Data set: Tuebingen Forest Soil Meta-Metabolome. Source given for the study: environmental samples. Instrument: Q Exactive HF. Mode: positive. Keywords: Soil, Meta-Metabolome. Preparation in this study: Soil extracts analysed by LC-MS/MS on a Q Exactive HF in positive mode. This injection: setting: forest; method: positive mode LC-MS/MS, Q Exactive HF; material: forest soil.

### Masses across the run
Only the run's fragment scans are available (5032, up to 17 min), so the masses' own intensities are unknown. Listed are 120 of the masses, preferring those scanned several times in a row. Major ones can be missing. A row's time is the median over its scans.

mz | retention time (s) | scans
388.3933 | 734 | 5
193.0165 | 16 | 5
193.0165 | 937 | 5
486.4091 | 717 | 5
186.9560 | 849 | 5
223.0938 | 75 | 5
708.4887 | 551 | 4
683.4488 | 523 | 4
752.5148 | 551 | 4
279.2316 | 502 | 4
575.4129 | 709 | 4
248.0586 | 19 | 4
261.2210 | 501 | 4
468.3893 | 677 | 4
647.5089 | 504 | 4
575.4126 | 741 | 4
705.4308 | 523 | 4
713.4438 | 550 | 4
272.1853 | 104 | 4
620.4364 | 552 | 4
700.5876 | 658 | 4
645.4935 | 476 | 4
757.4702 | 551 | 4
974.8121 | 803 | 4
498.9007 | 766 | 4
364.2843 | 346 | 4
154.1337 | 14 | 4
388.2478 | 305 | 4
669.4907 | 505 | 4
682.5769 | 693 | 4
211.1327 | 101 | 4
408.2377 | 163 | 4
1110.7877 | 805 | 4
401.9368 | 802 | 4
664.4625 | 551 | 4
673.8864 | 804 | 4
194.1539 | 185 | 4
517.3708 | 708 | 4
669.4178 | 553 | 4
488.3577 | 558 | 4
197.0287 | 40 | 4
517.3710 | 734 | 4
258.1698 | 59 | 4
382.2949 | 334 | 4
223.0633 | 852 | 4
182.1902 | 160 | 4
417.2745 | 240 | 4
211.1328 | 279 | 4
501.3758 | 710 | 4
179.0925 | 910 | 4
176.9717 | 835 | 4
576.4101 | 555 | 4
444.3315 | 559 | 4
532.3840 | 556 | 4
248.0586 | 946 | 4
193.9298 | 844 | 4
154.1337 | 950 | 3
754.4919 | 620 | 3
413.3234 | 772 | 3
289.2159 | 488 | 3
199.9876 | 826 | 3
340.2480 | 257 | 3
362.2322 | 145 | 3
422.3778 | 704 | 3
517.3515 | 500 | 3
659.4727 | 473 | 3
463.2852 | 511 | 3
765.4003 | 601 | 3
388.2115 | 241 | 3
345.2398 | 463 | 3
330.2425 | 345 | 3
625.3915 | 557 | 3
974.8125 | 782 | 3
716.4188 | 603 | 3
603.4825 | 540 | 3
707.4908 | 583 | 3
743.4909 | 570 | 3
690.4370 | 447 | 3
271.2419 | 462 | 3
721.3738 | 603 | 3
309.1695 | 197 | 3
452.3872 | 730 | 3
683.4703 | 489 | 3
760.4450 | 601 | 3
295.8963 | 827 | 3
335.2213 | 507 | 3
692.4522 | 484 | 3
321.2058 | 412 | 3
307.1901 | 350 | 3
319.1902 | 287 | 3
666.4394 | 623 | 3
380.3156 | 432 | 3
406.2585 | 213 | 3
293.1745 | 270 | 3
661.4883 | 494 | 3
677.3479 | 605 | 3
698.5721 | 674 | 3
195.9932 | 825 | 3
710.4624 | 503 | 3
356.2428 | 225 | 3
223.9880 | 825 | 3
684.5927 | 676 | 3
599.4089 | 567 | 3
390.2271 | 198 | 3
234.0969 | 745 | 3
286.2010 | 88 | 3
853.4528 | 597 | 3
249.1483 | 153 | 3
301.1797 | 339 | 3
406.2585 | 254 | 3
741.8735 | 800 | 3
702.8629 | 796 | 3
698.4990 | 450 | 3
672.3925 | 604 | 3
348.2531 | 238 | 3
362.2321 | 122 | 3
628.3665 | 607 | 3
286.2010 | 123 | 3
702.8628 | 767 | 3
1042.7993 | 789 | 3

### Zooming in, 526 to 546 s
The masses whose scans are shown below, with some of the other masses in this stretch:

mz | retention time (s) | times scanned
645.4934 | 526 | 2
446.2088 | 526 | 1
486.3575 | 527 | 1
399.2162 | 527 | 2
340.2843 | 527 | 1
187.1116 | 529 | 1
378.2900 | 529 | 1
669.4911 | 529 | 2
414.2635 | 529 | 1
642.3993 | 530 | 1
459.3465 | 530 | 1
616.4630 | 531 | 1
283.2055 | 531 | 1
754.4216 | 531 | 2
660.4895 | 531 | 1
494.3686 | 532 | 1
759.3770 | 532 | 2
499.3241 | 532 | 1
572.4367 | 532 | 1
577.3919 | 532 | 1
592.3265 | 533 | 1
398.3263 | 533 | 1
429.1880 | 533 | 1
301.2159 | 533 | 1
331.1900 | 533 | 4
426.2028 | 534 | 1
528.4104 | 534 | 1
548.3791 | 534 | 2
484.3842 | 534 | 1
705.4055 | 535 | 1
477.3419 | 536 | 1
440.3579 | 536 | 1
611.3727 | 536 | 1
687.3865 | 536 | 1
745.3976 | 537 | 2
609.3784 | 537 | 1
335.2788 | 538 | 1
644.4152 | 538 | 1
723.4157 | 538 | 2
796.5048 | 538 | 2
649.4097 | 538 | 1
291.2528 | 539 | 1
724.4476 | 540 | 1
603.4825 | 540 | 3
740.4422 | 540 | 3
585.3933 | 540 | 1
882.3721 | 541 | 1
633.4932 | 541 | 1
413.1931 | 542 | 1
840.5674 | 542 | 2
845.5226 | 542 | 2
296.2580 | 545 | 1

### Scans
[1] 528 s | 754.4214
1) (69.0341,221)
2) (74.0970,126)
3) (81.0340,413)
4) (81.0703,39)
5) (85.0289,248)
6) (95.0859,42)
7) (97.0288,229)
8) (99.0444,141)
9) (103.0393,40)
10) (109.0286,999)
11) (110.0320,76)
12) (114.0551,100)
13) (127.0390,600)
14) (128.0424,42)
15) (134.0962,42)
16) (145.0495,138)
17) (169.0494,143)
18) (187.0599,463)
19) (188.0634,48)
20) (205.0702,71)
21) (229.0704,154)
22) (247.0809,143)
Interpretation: By mass alone: 145.0495 C6H9O4+, 127.0390 C6H7O3+, 114.0551 C5H8NO2+, 109.0286 C6H5O2+, 99.0444 C5H7O2+, 97.0288 C5H5O2+, 85.0289 C4H5O2+, 81.0340 C5H5O+, 74.0970 C4H12N+. No formula scored well. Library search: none.

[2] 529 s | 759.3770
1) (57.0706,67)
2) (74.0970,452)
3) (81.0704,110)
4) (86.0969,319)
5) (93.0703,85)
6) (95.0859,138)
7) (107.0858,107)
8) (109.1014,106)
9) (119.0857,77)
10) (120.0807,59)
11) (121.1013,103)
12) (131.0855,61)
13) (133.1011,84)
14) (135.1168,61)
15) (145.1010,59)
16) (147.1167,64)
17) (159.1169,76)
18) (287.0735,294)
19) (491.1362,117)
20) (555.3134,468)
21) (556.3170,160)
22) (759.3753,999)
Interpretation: By mass alone: 120.0807 C8H10N+, 119.0857 C9H11+, 109.1014 C8H13+, 107.0858 C8H11+, 95.0859 C7H11+, 93.0703 C7H9+, 86.0969 C5H12N+, 81.0704 C6H9+, 74.0970 C4H12N+. No formula scored well. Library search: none.

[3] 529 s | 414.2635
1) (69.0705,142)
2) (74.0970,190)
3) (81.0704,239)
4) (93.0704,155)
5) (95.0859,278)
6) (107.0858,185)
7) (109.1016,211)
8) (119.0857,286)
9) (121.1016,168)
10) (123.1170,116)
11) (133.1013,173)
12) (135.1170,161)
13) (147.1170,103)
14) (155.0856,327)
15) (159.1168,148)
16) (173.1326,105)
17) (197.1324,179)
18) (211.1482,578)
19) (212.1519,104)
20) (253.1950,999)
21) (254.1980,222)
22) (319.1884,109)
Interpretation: Tentative composition C25H36NO4+.
Peak formulas, by exact mass: 253.1950 C19H25+; 211.1482 C16H19+; 197.1324 C15H17+; 155.0856 C12H11+; 119.0857 C9H11+; 109.1016 C8H13+; 107.0858 C8H11+; 95.0859 C7H11+; 93.0704 C7H9+; 81.0704 C6H9+; 74.0970 C4H12N+; 69.0705 C5H9+

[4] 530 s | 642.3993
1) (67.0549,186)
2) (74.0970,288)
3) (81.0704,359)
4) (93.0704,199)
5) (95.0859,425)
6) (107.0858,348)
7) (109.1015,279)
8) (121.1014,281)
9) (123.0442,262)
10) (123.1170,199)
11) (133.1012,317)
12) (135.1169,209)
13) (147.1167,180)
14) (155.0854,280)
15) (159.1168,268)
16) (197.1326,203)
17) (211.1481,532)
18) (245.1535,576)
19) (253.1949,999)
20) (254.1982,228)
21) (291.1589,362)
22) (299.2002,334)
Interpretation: Tentative composition C37H56NO8+.
Peak formulas, by exact mass: 299.2002 C20H27O2+; 291.1589 C17H23O4+; 253.1949 C19H25+; 245.1535 C16H21O2+; 211.1481 C16H19+; 197.1326 C15H17+; 155.0854 C12H11+; 123.0442 C7H7O2+; 109.1015 C8H13+; 107.0858 C8H11+; 95.0859 C7H11+; 93.0704 C7H9+; 81.0704 C6H9+; 67.0549 C5H7+

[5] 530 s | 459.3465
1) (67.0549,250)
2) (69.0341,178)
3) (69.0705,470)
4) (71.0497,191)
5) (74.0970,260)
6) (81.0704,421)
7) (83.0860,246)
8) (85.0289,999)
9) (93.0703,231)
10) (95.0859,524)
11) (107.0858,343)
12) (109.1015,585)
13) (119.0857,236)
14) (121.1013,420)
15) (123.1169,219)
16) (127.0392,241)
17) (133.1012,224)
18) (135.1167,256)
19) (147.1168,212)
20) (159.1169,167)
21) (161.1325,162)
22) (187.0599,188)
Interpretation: By mass alone: 161.1325 C12H17+, 127.0392 C6H7O3+, 119.0857 C9H11+, 109.1015 C8H13+, 107.0858 C8H11+, 95.0859 C7H11+, 93.0703 C7H9+, 85.0289 C4H5O2+, 83.0860 C6H11+, 81.0704 C6H9+, 74.0970 C4H12N+. No formula scored well. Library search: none.

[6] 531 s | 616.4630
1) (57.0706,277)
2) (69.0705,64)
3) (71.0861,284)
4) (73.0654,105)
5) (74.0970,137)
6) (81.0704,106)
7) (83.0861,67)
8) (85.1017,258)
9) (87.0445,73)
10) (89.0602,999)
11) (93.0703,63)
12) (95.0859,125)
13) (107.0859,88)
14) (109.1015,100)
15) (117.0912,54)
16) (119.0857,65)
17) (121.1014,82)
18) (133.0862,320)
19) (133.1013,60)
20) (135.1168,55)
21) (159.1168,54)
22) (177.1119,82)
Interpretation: [M+NH4]+ of C30H62O11; a weak lead is CCCCCCCCCCOCCOCCOCCOCCOCCOCCOCCOCCOCCOCCO or something close to it. This scan alone may not settle the call.
Peak formulas, by exact mass: 177.1119 C8H17O4+; 119.0857 C9H11+; 117.0912 C6H13O2+; 109.1015 C8H13+; 107.0859 C8H11+; 95.0859 C7H11+; 93.0703 C7H9+; 89.0602 C4H9O2+; 87.0445 C4H7O2+; 85.1017 C6H13+; 83.0861 C6H11+; 81.0704 C6H9+; 73.0654 C4H9O+; 71.0861 C5H11+; 69.0705 C5H9+; 57.0706 C4H9+
Structure candidates for C30H62O11 [M+NH4]+, most likely first: CCCCCCCCCCOCCOCCOCCOCCOCCOCCOCCOCCOCCOCCO: 0.29; other: 0.71

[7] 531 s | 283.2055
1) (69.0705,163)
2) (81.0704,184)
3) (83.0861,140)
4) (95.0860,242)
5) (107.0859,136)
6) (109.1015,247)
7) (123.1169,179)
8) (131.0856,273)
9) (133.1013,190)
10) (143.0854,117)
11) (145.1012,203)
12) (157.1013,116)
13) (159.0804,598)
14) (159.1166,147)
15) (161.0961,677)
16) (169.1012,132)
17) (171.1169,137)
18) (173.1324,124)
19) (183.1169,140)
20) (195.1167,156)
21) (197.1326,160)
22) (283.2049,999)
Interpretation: Composition C20H27O+; not identified further.
Peak formulas, by exact mass: 283.2049 C20H27O+ precursor; 197.1326 C15H17+ (C5H10O lost); 195.1167 C15H15+ (C5H12O lost); 183.1169 C14H15+; 169.1012 C13H13+; 161.0961 C11H13O+; 159.0804 C11H11O+; 143.0854 C11H11+; 109.1015 C8H13+; 107.0859 C8H11+; 95.0860 C7H11+; 83.0861 C6H11+; 81.0704 C6H9+; 69.0705 C5H9+

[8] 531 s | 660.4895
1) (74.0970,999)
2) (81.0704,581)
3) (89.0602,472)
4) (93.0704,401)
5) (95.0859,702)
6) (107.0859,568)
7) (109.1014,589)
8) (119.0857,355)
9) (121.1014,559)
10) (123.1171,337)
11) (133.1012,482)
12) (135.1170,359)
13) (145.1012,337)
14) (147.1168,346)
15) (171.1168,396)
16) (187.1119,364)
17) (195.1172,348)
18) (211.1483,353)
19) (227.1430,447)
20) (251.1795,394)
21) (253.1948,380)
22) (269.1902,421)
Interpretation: Tentative composition C32H70NO12+. This scan alone may not settle the call.
Peak formulas, by exact mass: 269.1902 C19H25O+; 253.1948 C19H25+; 251.1795 C19H23+; 227.1430 C16H19O+; 211.1483 C16H19+; 195.1172 C15H15+; 187.1119 C13H15O+; 119.0857 C9H11+; 109.1014 C8H13+; 107.0859 C8H11+; 95.0859 C7H11+; 93.0704 C7H9+; 89.0602 C4H9O2+; 81.0704 C6H9+

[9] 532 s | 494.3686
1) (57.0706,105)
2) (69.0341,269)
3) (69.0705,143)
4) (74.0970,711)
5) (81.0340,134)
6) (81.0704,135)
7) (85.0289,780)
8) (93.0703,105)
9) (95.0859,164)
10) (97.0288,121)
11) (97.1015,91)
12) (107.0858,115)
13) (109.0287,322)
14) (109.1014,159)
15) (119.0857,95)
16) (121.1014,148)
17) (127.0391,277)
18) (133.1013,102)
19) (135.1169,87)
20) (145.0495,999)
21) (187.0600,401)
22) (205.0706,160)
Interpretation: Composition C25H52NO8+; not identified further.
Peak formulas, by exact mass: 205.0706 C8H13O6+; 187.0600 C8H11O5+; 145.0495 C6H9O4+; 127.0391 C6H7O3+; 119.0857 C9H11+; 109.1014 C8H13+; 109.0287 C6H5O2+; 107.0858 C8H11+; 97.1015 C7H13+; 97.0288 C5H5O2+; 95.0859 C7H11+; 93.0703 C7H9+; 85.0289 C4H5O2+; 81.0704 C6H9+; 81.0340 C5H5O+; 69.0705 C5H9+; 69.0341 C4H5O+; 57.0706 C4H9+

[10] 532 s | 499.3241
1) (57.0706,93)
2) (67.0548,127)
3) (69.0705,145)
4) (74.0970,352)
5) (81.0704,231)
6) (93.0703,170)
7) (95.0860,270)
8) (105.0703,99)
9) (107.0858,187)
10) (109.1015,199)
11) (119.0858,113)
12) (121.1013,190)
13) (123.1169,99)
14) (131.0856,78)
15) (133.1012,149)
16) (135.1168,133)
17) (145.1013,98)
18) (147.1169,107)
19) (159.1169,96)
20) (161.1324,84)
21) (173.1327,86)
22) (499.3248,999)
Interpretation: C25H48NaO8+; most likely C25H48O8 as [M+Na]+. No structure assigned. Another ion of the same compound would help confirm this.
Peak formulas, by exact mass: 499.3248 C25H48NaO8+ precursor; 161.1324 C12H17+; 119.0858 C9H11+; 109.1015 C8H13+; 107.0858 C8H11+; 105.0703 C8H9+; 95.0860 C7H11+; 93.0703 C7H9+; 81.0704 C6H9+; 69.0705 C5H9+; 67.0548 C5H7+; 57.0706 C4H9+

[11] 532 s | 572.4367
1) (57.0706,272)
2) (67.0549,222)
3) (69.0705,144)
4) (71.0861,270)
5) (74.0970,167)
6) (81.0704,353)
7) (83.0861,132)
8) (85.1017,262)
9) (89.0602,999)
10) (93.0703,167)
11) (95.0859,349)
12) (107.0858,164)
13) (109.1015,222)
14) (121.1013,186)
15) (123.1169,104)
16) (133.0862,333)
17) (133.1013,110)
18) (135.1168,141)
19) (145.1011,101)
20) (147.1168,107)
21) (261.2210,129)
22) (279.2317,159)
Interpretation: C28H62NO10+; most likely C28H58O10 as [M+NH4]+. No structure assigned. Likely class: Organooxygen compounds. This scan alone may not settle the call.
Peak formulas, by exact mass: 279.2317 C18H31O2+; 261.2210 C18H29O+; 109.1015 C8H13+; 107.0858 C8H11+; 95.0859 C7H11+; 93.0703 C7H9+; 89.0602 C4H9O2+; 85.1017 C6H13+; 83.0861 C6H11+; 81.0704 C6H9+; 71.0861 C5H11+; 69.0705 C5H9+; 67.0549 C5H7+; 57.0706 C4H9+
Structure candidates for C28H58O10 [M+NH4]+, most likely first: CCCCCCCCCCOCCOCCOCCOCCOCCOCCOCCOCCOCCO: 0.38; CC(C)CCCCCCCOCCOCCOCCOCCOCCOCCOCCOCCOCCO: 0.03; other: 0.59

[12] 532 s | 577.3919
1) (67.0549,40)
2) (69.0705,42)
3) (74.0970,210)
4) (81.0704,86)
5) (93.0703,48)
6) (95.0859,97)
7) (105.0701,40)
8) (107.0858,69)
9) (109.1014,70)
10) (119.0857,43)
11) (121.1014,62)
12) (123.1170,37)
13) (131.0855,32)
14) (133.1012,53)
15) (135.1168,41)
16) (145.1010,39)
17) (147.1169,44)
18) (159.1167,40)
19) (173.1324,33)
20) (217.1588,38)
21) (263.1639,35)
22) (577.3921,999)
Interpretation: Appears at about the same time as scan 11, and together they fit one molecule, C28H58O10, as [M+NH4]+ there and [M+Na]+ here. That would make the ion C28H58NaO10+.
Peak formulas, by exact mass: 577.3921 C28H58NaO10+ precursor; 263.1639 C16H23O3+; 217.1588 C15H21O+; 119.0857 C9H11+; 109.1014 C8H13+; 107.0858 C8H11+; 105.0701 C8H9+; 95.0859 C7H11+; 93.0703 C7H9+; 81.0704 C6H9+; 69.0705 C5H9+; 67.0549 C5H7+

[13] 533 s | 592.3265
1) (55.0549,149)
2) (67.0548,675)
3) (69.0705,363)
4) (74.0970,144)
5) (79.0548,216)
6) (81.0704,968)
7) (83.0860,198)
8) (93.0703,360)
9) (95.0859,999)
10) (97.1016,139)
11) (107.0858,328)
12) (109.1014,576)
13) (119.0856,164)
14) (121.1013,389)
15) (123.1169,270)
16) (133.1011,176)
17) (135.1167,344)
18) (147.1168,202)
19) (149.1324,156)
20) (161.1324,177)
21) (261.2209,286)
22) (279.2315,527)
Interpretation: By mass alone: 161.1324 C12H17+, 149.1324 C11H17+, 119.0856 C9H11+, 109.1014 C8H13+, 107.0858 C8H11+, 97.1016 C7H13+, 95.0859 C7H11+, 93.0703 C7H9+, 83.0860 C6H11+, 81.0704 C6H9+, 79.0548 C6H7+, 74.0970 C4H12N+. No formula scored well. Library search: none.

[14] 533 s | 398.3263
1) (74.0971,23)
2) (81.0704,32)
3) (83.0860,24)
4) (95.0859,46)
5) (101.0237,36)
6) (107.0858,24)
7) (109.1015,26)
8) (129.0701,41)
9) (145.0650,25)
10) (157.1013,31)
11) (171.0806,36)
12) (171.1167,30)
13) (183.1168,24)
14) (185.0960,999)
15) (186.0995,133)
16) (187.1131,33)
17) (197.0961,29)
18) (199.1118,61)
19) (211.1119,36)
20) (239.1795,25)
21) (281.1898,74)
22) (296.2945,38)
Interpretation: Ranked ion formulas (unconfirmed): C23H44NO4+, score 0.83. The first would be C23H43NO4 as [M+H]+. If C23H44NO4+: peaks explained: 199.1118 C14H15O+, 185.0960 C13H13O+, 129.0701 C10H9+, 95.0859 C7H11+. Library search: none.

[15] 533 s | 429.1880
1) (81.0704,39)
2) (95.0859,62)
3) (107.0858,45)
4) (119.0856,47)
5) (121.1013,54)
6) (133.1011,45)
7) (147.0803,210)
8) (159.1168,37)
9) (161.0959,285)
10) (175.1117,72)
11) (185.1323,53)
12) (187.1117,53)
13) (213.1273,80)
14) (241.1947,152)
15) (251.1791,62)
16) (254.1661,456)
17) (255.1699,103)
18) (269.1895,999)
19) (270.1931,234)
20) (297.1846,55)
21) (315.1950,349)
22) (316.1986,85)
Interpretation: Tentative composition C22H30NaO7+. Another ion of the same compound would help confirm this.
Peak formulas, by exact mass: 315.1950 C20H27O3+; 297.1846 C20H25O2+; 269.1895 C19H25O+; 254.1661 C18H22O+•; 251.1791 C19H23+; 241.1947 C18H25+; 213.1273 C15H17O+; 187.1117 C13H15O+; 185.1323 C14H17+; 175.1117 C12H15O+; 161.0959 C11H13O+; 119.0856 C9H11+; 107.0858 C8H11+; 95.0859 C7H11+

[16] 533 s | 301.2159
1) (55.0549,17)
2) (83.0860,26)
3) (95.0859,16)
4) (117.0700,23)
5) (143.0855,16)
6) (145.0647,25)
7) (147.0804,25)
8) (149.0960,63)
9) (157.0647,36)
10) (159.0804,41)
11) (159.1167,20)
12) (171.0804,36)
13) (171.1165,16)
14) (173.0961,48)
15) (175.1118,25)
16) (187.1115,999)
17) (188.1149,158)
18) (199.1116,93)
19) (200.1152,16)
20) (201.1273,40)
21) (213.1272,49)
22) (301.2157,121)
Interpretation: Composition C20H29O2+; not identified further. Likely class: Prenol lipids.
Peak formulas, by exact mass: 301.2157 C20H29O2+ precursor; 213.1272 C15H17O+ (C5H12O lost); 201.1273 C14H17O+; 199.1116 C14H15O+; 187.1115 C13H15O+; 173.0961 C12H13O+; 159.0804 C11H11O+

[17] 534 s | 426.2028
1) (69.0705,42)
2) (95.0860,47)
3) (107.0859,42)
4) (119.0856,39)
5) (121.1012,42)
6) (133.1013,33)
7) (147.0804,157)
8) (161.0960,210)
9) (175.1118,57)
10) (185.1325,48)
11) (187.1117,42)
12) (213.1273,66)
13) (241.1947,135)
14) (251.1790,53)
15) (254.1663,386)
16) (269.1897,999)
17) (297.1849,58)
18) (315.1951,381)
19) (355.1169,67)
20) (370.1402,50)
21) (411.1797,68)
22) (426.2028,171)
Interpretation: By mass alone: 161.0960 C11H13O+. Ranked ion formulas (unconfirmed): C23H28N3O5+, score 0.10. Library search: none.

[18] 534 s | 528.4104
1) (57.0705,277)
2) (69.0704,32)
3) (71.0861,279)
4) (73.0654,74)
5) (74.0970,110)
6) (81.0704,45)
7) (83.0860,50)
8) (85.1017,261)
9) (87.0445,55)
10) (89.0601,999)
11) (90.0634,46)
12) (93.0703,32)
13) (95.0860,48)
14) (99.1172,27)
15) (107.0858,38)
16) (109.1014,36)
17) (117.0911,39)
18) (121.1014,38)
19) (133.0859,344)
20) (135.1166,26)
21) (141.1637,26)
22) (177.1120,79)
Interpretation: [M+NH4]+ of C26H54O9; a weak lead is CCCCCCCCCCOCCOCCOCCOCCOCCOCCOCCOCCO or something close to it.
Peak formulas, by exact mass: 177.1120 C8H17O4+; 95.0860 C7H11+; 89.0601 C4H9O2+; 87.0445 C4H7O2+; 85.1017 C6H13+; 83.0860 C6H11+; 81.0704 C6H9+; 73.0654 C4H9O+; 71.0861 C5H11+; 57.0705 C4H9+

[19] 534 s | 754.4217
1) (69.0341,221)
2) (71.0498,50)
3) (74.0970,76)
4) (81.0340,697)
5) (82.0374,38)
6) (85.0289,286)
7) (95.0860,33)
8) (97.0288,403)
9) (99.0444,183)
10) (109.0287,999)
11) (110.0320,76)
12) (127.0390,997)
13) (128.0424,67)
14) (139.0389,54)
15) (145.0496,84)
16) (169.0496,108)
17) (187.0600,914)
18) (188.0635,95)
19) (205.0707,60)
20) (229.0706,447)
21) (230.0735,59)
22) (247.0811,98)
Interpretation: By mass alone: 169.0496 C8H9O4+, 145.0496 C6H9O4+, 139.0389 C7H7O3+, 127.0390 C6H7O3+, 109.0287 C6H5O2+, 99.0444 C5H7O2+, 97.0288 C5H5O2+, 85.0289 C4H5O2+, 81.0340 C5H5O+. No formula scored well. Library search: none.

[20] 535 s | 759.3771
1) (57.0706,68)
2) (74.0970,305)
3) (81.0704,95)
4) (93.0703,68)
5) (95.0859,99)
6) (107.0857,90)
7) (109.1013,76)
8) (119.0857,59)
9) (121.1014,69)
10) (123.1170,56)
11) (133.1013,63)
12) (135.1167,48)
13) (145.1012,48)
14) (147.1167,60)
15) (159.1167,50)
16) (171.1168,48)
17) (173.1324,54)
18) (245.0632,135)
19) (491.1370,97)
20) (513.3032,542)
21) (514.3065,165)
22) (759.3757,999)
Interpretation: By mass alone: 119.0857 C9H11+, 109.1013 C8H13+, 107.0857 C8H11+, 95.0859 C7H11+, 93.0703 C7H9+, 81.0704 C6H9+, 74.0970 C4H12N+. No formula scored well. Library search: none.

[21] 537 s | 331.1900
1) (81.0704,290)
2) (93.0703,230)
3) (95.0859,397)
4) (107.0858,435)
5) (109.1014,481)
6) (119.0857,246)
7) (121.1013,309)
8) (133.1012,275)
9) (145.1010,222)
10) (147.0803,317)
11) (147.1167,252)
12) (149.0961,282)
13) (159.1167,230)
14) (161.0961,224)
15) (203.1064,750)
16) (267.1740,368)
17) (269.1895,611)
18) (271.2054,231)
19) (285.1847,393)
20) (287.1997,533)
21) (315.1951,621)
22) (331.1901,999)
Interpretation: Composition C20H27O4+; not identified further.
Peak formulas, by exact mass: 331.1901 C20H27O4+ precursor; 285.1847 C19H25O2+ (CH2O2 lost); 269.1895 C19H25O+ (CH2O3 lost); 267.1740 C19H23O+ (CH2O2 + H2O lost); 203.1064 C13H15O2+; 161.0961 C11H13O+; 119.0857 C9H11+; 109.1014 C8H13+; 107.0858 C8H11+; 95.0859 C7H11+; 93.0703 C7H9+; 81.0704 C6H9+

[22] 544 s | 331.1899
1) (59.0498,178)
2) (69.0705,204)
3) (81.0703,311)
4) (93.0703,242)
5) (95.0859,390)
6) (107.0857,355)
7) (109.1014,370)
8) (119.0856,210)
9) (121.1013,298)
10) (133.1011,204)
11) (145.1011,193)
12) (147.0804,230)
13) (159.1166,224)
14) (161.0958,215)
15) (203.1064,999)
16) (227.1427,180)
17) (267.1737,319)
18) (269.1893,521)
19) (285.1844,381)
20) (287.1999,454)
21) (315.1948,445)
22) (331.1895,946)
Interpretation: Composition C20H27O4+; not identified further.
Peak formulas, by exact mass: 331.1895 C20H27O4+ precursor; 285.1844 C19H25O2+ (CH2O2 lost); 267.1737 C19H23O+ (CH2O2 + H2O lost); 227.1427 C16H19O+; 203.1064 C13H15O2+; 161.0958 C11H13O+; 119.0856 C9H11+; 109.1014 C8H13+; 107.0857 C8H11+; 95.0859 C7H11+; 93.0703 C7H9+; 81.0703 C6H9+; 69.0705 C5H9+; 59.0498 C3H7O+

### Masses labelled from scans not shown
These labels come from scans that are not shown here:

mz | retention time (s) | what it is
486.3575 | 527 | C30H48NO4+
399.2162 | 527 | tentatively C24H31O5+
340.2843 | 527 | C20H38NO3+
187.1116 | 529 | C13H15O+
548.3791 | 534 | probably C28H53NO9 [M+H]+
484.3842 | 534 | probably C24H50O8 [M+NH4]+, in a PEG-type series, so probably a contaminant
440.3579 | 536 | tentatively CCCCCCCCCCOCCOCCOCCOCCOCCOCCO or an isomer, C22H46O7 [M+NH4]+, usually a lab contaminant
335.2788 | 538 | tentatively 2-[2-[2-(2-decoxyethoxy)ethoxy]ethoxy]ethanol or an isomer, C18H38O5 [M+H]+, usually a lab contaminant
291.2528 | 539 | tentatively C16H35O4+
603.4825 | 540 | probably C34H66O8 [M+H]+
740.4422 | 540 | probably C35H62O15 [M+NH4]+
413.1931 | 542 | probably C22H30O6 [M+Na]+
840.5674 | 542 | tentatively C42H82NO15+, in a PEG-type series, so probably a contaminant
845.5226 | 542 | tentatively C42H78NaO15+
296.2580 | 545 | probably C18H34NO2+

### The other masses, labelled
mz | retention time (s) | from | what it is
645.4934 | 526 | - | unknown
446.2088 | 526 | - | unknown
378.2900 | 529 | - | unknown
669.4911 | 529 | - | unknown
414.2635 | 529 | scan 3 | tentatively C25H36NO4+
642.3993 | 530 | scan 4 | tentatively C37H56NO8+
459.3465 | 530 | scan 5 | unknown
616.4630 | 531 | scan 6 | tentatively CCCCCCCCCCOCCOCCOCCOCCOCCOCCOCCOCCOCCOCCO or an isomer, C30H62O11 [M+NH4]+, usually a lab contaminant
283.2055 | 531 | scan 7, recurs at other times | C20H27O+ (perhaps background, or a peak's tail)
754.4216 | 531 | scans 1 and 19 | unknown
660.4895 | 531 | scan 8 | tentatively C32H70NO12+, in a PEG-type series, so probably a contaminant
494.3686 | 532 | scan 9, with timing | probably [M+NH4]+ of the molecule that gives 499.3241 (C25H48O8)
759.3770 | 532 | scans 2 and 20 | unknown
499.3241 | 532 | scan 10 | probably C25H48O8 [M+Na]+
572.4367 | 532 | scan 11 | probably C28H58O10 [M+NH4]+, in a PEG-type series, so probably a contaminant
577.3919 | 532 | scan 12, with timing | probably [M+Na]+ of the molecule that gives 572.4367 (C28H58O10), in a PEG-type series, so probably a contaminant
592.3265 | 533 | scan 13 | unknown
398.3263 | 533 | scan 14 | unknown
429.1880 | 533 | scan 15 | tentatively C22H30NaO7+
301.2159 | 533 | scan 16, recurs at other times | C20H29O2+ (perhaps background, or a peak's tail)
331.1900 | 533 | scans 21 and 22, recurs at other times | C20H27O4+ (perhaps background, or a peak's tail)
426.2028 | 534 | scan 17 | unknown
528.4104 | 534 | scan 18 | tentatively CCCCCCCCCCOCCOCCOCCOCCOCCOCCOCCOCCO or an isomer, C26H54O9 [M+NH4]+, usually a lab contaminant
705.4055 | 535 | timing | probably [M+H-H2O]+ of the molecule that gives 740.4422 (C35H62O15)
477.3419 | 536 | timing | probably [M+H]+ of the molecule that gives 499.3241 (C25H48O8)
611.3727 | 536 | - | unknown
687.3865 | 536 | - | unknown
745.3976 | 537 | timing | probably [M+Na]+ of the molecule that gives 740.4422 (C35H62O15)
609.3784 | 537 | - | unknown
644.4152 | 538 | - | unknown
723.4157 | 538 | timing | probably [M+H]+ of the molecule that gives 740.4422 (C35H62O15)
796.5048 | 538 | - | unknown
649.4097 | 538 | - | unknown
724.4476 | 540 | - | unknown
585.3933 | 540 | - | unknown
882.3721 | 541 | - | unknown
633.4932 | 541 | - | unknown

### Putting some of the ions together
- At 532 s, 3 masses probably come from one molecule, C25H48O8: 499.3241 [M+Na]+, 477.3419 [M+H]+ and 494.3686 [M+NH4]+.
- At 532 s, 2 masses probably come from one molecule, C28H58O10, in a PEG-type series, so probably a contaminant: 572.4367 [M+NH4]+ and 577.3919 [M+Na]+.
- At 540 s, 4 masses probably come from one molecule, C35H62O15: 740.4422 [M+NH4]+, 723.4157 [M+H]+, 745.3976 [M+Na]+ and 705.4055 [M+H-H2O]+.